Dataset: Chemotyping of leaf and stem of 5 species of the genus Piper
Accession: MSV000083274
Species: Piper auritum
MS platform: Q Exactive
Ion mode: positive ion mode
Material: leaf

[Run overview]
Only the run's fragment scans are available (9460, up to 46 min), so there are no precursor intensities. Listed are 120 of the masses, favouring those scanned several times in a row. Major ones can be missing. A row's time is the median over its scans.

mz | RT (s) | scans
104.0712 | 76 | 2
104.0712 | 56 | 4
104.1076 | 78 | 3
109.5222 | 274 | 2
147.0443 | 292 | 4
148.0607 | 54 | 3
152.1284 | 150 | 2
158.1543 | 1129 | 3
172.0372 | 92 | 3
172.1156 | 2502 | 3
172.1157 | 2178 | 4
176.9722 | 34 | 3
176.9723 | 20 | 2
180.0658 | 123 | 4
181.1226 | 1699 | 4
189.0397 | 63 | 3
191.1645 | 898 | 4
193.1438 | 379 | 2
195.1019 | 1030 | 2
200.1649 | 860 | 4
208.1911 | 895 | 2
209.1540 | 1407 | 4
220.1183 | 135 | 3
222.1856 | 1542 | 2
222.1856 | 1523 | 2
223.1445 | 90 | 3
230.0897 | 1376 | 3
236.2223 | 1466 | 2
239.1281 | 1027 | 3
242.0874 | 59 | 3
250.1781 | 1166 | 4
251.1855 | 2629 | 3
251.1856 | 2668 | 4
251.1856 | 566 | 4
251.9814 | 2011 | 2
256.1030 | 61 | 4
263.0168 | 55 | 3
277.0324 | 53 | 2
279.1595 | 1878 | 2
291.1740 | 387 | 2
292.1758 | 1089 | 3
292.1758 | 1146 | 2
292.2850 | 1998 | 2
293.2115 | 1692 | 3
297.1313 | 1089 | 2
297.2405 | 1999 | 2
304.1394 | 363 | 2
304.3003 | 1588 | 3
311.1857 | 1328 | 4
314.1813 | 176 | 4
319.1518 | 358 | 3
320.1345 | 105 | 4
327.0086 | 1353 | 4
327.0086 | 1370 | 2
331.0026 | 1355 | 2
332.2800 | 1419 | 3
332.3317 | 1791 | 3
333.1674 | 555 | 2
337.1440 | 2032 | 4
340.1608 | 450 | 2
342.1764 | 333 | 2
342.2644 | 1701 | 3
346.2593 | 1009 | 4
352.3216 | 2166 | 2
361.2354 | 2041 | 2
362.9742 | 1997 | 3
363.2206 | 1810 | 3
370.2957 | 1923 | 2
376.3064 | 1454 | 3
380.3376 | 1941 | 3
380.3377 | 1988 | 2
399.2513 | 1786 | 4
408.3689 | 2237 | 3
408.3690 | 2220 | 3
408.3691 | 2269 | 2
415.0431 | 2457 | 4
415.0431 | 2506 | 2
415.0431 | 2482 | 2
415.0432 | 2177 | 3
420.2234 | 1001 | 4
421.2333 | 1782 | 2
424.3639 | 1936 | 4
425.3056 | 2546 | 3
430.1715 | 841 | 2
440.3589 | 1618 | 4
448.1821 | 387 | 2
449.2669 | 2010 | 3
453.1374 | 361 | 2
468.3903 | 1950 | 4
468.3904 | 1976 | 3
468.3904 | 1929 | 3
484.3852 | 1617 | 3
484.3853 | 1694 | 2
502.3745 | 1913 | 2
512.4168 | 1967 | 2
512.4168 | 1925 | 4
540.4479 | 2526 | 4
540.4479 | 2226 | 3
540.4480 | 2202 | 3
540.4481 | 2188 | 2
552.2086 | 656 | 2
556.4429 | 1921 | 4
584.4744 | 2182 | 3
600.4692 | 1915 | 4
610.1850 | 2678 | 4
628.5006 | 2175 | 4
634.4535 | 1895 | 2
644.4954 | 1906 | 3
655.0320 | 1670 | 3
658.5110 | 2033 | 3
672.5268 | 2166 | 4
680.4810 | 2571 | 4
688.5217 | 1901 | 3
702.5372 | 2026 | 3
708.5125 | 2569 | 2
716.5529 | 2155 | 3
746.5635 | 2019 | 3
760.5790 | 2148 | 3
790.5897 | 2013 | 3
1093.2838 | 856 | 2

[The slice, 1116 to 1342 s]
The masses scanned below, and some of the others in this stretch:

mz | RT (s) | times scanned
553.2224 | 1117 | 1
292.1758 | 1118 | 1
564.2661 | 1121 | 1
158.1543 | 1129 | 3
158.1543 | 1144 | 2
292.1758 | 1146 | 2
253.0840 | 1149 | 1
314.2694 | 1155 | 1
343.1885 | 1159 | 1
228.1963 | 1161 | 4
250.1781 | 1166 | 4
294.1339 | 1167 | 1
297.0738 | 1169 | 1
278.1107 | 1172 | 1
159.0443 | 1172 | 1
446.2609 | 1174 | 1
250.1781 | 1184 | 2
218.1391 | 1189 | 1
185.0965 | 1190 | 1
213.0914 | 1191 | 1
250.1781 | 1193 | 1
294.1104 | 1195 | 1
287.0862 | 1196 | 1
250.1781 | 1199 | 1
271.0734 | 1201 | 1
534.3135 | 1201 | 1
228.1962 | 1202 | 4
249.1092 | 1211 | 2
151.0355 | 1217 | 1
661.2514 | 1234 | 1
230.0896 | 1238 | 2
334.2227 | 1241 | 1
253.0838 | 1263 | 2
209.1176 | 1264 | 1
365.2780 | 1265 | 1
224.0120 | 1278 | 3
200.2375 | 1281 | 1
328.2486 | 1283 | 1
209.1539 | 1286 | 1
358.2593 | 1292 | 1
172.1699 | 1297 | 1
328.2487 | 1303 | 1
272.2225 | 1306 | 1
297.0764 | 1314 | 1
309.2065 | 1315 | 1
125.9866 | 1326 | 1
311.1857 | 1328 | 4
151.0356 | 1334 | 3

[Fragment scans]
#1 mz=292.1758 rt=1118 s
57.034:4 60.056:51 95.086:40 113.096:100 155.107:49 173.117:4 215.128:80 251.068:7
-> Likely formula C13H22O6 ([M+NH4]+, ion C13H26NO6+). (p = 0.99).
Peak assignments:
- m/z 215.128 C11H19O4+
- m/z 173.117 C9H17O3+
- m/z 155.107 C9H15O2+
- m/z 113.096 C7H13O+
- m/z 95.086 C7H11+
Candidates for C13H22O6 [M+NH4]+, with the chance of each:
- 9% 4,5-diacetyloxyheptan-3-yl acetate, CCC(OC(C)=O)C(OC(C)=O)C(CC)OC(C)=O
- 7% CCCCC(OC(C)=O)C(COC(C)=O)OC(C)=O (in silico)
- 4% CCCC(OC(C)=O)C(OC(C)=O)C(C)OC(C)=O (in silico)
- 80% something else

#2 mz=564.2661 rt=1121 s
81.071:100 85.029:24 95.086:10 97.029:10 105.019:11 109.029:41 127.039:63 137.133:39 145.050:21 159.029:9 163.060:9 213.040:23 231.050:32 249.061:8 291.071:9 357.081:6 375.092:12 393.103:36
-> Likely formula C25H38O13 ([M+NH4]+, ion C25H42NO13+). (p = 0.99).
Peak assignments:
- m/z 393.103 C15H21O12+
- m/z 375.092 C15H19O11+
- m/z 291.071 C11H15O9+
- m/z 249.061 C9H13O8+
- m/z 231.050 C9H11O7+
- m/z 213.040 C9H9O6+
- m/z 163.060 C6H11O5+
- m/z 159.029 C6H7O5+
- m/z 145.050 C6H9O4+
- m/z 137.133 C10H17+
- m/z 127.039 C6H7O3+
- m/z 109.029 C6H5O2+
- m/z 105.019 C3H5O4+
- m/z 97.029 C5H5O2+
- m/z 95.086 C7H11+
- m/z 85.029 C4H5O2+
- m/z 81.071 C6H9+

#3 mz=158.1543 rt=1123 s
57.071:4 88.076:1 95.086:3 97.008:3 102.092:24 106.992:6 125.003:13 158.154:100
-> Likely formula C9H19NO ([M+H]+, ion C9H20NO+). (p = 0.83).
Peak assignments:
- m/z 158.154 C9H20NO+ precursor
- m/z 102.092 C5H12NO+
- m/z 95.086 C7H11+
- m/z 88.076 C4H10NO+
- m/z 57.071 C4H9+

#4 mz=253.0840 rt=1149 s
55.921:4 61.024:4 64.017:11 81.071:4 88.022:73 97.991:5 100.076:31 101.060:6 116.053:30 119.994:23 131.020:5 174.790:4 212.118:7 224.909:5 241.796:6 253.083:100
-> Ion formula C14H14NaO3+; adduct and structure open. This ion alone may not settle the call. Much of the strong signal is not assigned to this ion.

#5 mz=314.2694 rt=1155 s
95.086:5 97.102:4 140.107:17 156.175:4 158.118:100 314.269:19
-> Ion formula C18H36NO3+; adduct and structure open. (p = 1.00).
Peak assignments:
- m/z 314.269 C18H36NO3+ precursor
- m/z 158.118 C8H16NO2+
- m/z 140.107 C8H14NO+
- m/z 95.086 C7H11+

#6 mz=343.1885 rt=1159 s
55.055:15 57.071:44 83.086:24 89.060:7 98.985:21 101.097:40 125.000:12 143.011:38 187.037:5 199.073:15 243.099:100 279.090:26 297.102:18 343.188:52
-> Likely formula C14H31O7P ([M+H]+, ion C14H32O7P+). (p = 0.93).
Peak assignments:
- m/z 343.188 C14H32O7P+ precursor
- m/z 243.099 C8H20O6P+
- m/z 199.073 C6H16O5P+
- m/z 187.037 C4H12O6P+
- m/z 143.011 C2H8O5P+
- m/z 125.000 C2H6O4P+
- m/z 101.097 C6H13O+
- m/z 98.985 H4O4P+
- m/z 89.060 C4H9O2+
- m/z 83.086 C6H11+
- m/z 57.071 C4H9+
- m/z 55.055 C4H7+

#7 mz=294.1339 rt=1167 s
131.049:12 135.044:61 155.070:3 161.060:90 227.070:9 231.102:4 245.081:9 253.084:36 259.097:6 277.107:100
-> [M+NH4]+ of C15H16O5. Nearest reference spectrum 7,8-dihydromethysticin, COC1=CC(=O)OC(CCc2ccc3c(c2)OCO3)C1; the fit is partial, so an isomer is as likely.
Peak assignments:
- m/z 277.107 C15H17O5+
- m/z 259.097 C15H15O4+
- m/z 245.081 C14H13O4+
- m/z 231.102 C14H15O3+
- m/z 227.070 C14H11O3+
- m/z 161.060 C10H9O2+
- m/z 155.070 C8H11O3+
- m/z 135.044 C8H7O2+
- m/z 131.049 C9H7O+

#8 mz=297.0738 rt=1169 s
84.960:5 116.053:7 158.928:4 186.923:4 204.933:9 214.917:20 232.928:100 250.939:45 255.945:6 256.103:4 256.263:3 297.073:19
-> Likely inorganic or metal-containing ion. (p = 0.80)

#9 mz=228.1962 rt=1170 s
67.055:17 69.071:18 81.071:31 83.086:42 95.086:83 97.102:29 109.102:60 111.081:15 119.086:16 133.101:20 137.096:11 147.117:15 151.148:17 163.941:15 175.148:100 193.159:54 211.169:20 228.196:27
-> Ion formula C13H26NO2+; adduct and structure open. (p = 1.00).
Peak assignments:
- m/z 228.196 C13H26NO2+ precursor
- m/z 211.169 C13H23O2+
- m/z 193.159 C13H21O+
- m/z 175.148 C13H19+
- m/z 151.148 C11H19+
- m/z 147.117 C11H15+
- m/z 133.101 C10H13+
- m/z 119.086 C9H11+
- m/z 111.081 C7H11O+
- m/z 109.102 C8H13+
- m/z 97.102 C7H13+
- m/z 95.086 C7H11+
- m/z 83.086 C6H11+
- m/z 81.071 C6H9+
- m/z 69.071 C5H9+
- m/z 67.055 C5H7+

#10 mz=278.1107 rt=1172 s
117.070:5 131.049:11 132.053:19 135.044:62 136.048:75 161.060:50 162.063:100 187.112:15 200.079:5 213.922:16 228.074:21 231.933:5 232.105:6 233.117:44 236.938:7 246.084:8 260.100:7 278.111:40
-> Ion formula C15H17O5+; adduct and structure open. The selected precursor is its M+1 isotope peak.

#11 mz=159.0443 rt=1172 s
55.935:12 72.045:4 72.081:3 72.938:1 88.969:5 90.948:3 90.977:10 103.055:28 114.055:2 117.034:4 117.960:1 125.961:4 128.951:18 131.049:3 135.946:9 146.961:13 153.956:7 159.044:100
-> Ion formula probably C10H7O2+. This spectrum alone may not be enough to confirm it.

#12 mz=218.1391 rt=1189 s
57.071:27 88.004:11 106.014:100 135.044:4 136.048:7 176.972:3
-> Ion formula C10H20NO4+; adduct and structure open. (p = 1.00).
Peak assignments:
- m/z 106.014 C2H4NO4+
- m/z 88.004 C2H2NO3+
- m/z 57.071 C4H9+

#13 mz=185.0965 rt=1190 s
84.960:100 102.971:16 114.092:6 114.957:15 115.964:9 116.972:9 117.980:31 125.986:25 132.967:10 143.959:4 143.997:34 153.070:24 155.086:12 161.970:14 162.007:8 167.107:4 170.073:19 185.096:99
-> Ion formula C13H13O+; adduct and structure open. Possibly formed in the source. Much of the strong signal is not assigned to this ion.

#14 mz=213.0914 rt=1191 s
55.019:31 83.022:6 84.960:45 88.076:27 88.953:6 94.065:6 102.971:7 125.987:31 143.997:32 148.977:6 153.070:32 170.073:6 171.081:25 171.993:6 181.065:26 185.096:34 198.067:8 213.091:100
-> Ion formula C14H13O2+; adduct and structure open.

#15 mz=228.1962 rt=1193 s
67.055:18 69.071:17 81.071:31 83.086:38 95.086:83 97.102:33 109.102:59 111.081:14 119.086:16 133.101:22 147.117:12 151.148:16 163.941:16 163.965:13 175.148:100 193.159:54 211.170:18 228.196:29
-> Ion formula C13H26NO2+; adduct and structure open. (p = 1.00).
Peak assignments:
- m/z 228.196 C13H26NO2+ precursor
- m/z 211.170 C13H23O2+
- m/z 193.159 C13H21O+
- m/z 175.148 C13H19+
- m/z 151.148 C11H19+
- m/z 147.117 C11H15+
- m/z 133.101 C10H13+
- m/z 119.086 C9H11+
- m/z 111.081 C7H11O+
- m/z 109.102 C8H13+
- m/z 97.102 C7H13+
- m/z 95.086 C7H11+
- m/z 83.086 C6H11+
- m/z 81.071 C6H9+
- m/z 69.071 C5H9+
- m/z 67.055 C5H7+

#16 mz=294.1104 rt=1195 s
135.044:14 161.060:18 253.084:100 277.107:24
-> Formula candidates: C11H21NO6P+, score 0.67; C16H17NNaO3+, score 0.09. The first would be C11H20NO6P as [M+H]+. If C11H21NO6P+: peaks explained: 253.084 C9H18O6P+, 161.060 C10H9O2+, 135.044 C8H7O2+.

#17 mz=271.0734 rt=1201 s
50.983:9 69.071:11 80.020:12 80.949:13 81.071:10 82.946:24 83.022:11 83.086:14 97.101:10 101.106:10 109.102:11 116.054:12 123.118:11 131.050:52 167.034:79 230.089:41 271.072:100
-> Ion formula C14H16KO3+; adduct and structure open. This ion alone may not settle the call.

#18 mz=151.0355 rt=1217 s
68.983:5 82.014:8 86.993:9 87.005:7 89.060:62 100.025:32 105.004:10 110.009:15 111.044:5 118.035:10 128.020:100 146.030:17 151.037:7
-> Reads as magnesium adduct ion (MgC5H7N2O2+). (p = 0.60)

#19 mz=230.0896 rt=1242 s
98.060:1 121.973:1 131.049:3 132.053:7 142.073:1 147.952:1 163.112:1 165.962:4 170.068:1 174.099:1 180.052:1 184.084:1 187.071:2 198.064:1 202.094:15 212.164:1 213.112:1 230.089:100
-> Ion formula C14H13O3+; adduct and structure open. The selected precursor is its M+1 isotope peak.

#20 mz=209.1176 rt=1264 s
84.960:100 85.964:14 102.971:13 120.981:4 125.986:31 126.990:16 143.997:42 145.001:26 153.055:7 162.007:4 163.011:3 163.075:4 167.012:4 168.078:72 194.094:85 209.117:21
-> Likely formula C12H16O3 ([M+H]+, ion C12H17O3+). Much of the strong signal is not assigned to this ion.

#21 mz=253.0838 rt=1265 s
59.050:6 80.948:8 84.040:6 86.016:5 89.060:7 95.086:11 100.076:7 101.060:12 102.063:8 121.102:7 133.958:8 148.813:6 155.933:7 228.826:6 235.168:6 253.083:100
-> Ion formula C14H14NaO3+; adduct and structure open. This ion alone may not settle the call.

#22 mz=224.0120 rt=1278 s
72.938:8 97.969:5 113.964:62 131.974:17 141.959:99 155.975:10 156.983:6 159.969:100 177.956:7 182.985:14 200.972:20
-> Likely inorganic or metal-containing ion. (p = 0.80)

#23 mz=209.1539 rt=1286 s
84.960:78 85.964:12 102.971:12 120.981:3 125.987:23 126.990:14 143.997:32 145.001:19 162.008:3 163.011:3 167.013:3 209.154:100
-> Ion formula probably C13H21O2+. This spectrum alone may not be enough to confirm it. Much of the strong signal is not assigned to this ion.

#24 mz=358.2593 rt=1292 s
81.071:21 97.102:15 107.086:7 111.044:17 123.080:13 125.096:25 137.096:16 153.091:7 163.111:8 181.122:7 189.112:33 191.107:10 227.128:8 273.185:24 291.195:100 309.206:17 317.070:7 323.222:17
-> Likely formula C19H32O5 ([M+NH4]+, ion C19H36NO5+). (p = 0.98).
Peak assignments:
- m/z 323.222 C19H31O4+
- m/z 309.206 C18H29O4+
- m/z 291.195 C18H27O3+
- m/z 273.185 C18H25O2+
- m/z 227.128 C12H19O4+
- m/z 191.107 C12H15O2+
- m/z 189.112 C9H17O4+
- m/z 181.122 C11H17O2+
- m/z 163.111 C11H15O+
- m/z 153.091 C9H13O2+
- m/z 137.096 C9H13O+
- m/z 125.096 C8H13O+
- m/z 123.080 C8H11O+
- m/z 111.044 C6H7O2+
- m/z 107.086 C8H11+
- m/z 97.102 C7H13+
- m/z 81.071 C6H9+

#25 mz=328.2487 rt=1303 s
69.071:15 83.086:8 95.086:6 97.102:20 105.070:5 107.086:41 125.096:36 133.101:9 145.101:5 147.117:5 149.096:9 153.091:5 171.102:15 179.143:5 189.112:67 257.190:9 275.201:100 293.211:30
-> Likely formula C18H30O4 ([M+NH4]+, ion C18H34NO4+). (p = 0.96).
Peak assignments:
- m/z 293.211 C18H29O3+
- m/z 275.201 C18H27O2+
- m/z 257.190 C18H25O+
- m/z 189.112 C9H17O4+
- m/z 179.143 C12H19O+
- m/z 171.102 C9H15O3+
- m/z 153.091 C9H13O2+
- m/z 149.096 C10H13O+
- m/z 147.117 C11H15+
- m/z 145.101 C11H13+
- m/z 133.101 C10H13+
- m/z 125.096 C8H13O+
- m/z 107.086 C8H11+
- m/z 105.070 C8H9+
- m/z 97.102 C7H13+
- m/z 95.086 C7H11+
- m/z 83.086 C6H11+
- m/z 69.071 C5H9+

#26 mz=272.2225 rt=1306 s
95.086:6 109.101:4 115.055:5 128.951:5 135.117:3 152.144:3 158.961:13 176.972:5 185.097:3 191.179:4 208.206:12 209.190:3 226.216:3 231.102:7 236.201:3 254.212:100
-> Likely formula C15H29NO3 ([M+H]+, ion C15H30NO3+). (p = 0.94).
Peak assignments:
- m/z 254.212 C15H28NO2+
- m/z 208.206 C14H26N+
- m/z 191.179 C14H23+
- m/z 115.055 C9H7+
- m/z 95.086 C7H11+
Candidates for C15H29NO3 [M+H]+, with the chance of each:
- 16% 15-amino-15-oxopentadecanoic acid, NC(=O)CCCCCCCCCCCCCC(=O)O (in silico)
- 84% something else

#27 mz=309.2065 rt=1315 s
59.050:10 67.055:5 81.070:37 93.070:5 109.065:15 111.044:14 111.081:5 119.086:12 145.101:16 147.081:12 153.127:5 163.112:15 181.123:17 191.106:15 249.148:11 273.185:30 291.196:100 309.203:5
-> Ion formula C18H29O4+; adduct and structure open. (p = 0.95).
Peak assignments:
- m/z 309.203 C18H29O4+ precursor
- m/z 291.196 C18H27O3+
- m/z 273.185 C18H25O2+
- m/z 249.148 C15H21O3+
- m/z 191.106 C12H15O2+
- m/z 181.123 C11H17O2+
- m/z 163.112 C11H15O+
- m/z 153.127 C10H17O+
- m/z 147.081 C10H11O+
- m/z 145.101 C11H13+
- m/z 119.086 C9H11+
- m/z 111.081 C7H11O+
- m/z 111.044 C6H7O2+
- m/z 109.065 C7H9O+
- m/z 93.070 C7H9+
- m/z 81.070 C6H9+
- m/z 67.055 C5H7+
- m/z 59.050 C3H7O+

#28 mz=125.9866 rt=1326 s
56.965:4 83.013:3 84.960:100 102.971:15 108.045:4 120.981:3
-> Reads as calcium adduct ion (CaC3H4NO2+). (p = 0.65)

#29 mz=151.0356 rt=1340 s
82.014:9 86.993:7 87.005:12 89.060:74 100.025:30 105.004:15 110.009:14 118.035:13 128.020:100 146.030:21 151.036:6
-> Reads as magnesium adduct ion (MgC5H7N2O2+). (p = 0.60)

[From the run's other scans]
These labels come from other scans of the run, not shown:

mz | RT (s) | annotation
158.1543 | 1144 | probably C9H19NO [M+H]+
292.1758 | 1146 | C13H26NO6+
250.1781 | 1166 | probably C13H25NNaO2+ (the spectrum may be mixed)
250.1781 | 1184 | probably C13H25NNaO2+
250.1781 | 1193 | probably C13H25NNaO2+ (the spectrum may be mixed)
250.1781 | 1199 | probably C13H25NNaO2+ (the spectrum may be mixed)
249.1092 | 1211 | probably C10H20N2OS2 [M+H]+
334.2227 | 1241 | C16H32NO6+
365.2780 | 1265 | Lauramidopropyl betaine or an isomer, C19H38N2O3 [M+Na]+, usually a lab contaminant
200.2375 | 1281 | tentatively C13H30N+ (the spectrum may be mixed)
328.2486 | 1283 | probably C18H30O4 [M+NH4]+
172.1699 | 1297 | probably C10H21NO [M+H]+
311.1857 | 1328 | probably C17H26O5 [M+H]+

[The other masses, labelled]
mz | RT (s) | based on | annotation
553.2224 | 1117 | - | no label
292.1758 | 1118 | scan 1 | probably C13H22O6 [M+NH4]+
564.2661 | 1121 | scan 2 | probably C25H38O13 [M+NH4]+
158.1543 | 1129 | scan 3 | probably C9H19NO [M+H]+
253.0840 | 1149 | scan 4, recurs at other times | probably C14H14NaO3+ (the spectrum may be mixed) (perhaps background, or a peak's tail)
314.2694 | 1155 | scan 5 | C18H36NO3+
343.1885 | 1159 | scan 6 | probably C14H31O7P [M+H]+
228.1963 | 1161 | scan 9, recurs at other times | C13H26NO2+ (perhaps background, or a peak's tail)
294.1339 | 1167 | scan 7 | tentatively 7,8-dihydromethysticin or an isomer, C15H16O5 [M+NH4]+
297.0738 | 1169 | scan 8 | probably an inorganic or metal-containing ion
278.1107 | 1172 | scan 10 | perhaps an isotope peak of C15H17O5+
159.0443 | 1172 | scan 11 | tentatively C10H7O2+
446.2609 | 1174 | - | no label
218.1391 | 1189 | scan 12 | C10H20NO4+
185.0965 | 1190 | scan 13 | probably C13H13O+ (the spectrum may be mixed)
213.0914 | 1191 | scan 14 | probably C14H13O2+
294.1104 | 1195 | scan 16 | no label
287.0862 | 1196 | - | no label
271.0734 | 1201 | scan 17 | probably C14H16KO3+
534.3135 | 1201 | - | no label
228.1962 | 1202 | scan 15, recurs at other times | C13H26NO2+ (perhaps background, or a peak's tail)
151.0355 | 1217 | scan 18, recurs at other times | probably a magnesium adduct ion (perhaps background, or a peak's tail)
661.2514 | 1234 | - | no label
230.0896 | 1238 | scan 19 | perhaps an isotope peak of C14H13O3+
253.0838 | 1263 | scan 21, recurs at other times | probably C14H14NaO3+ (perhaps background, or a peak's tail)
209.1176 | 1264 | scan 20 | probably C12H16O3 [M+H]+ (the spectrum may be mixed)
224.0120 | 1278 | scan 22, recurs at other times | probably an inorganic or metal-containing ion (perhaps background, or a peak's tail)
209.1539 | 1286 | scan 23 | tentatively C13H21O2+ (the spectrum may be mixed)
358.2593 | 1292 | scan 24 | probably C19H32O5 [M+NH4]+
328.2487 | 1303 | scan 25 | probably C18H30O4 [M+NH4]+
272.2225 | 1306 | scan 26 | probably C15H29NO3 [M+H]+
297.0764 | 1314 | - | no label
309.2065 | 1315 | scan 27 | C18H29O4+
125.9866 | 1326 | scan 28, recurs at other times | probably a calcium adduct ion (perhaps background, or a peak's tail)
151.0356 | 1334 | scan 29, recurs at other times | probably a magnesium adduct ion (perhaps background, or a peak's tail)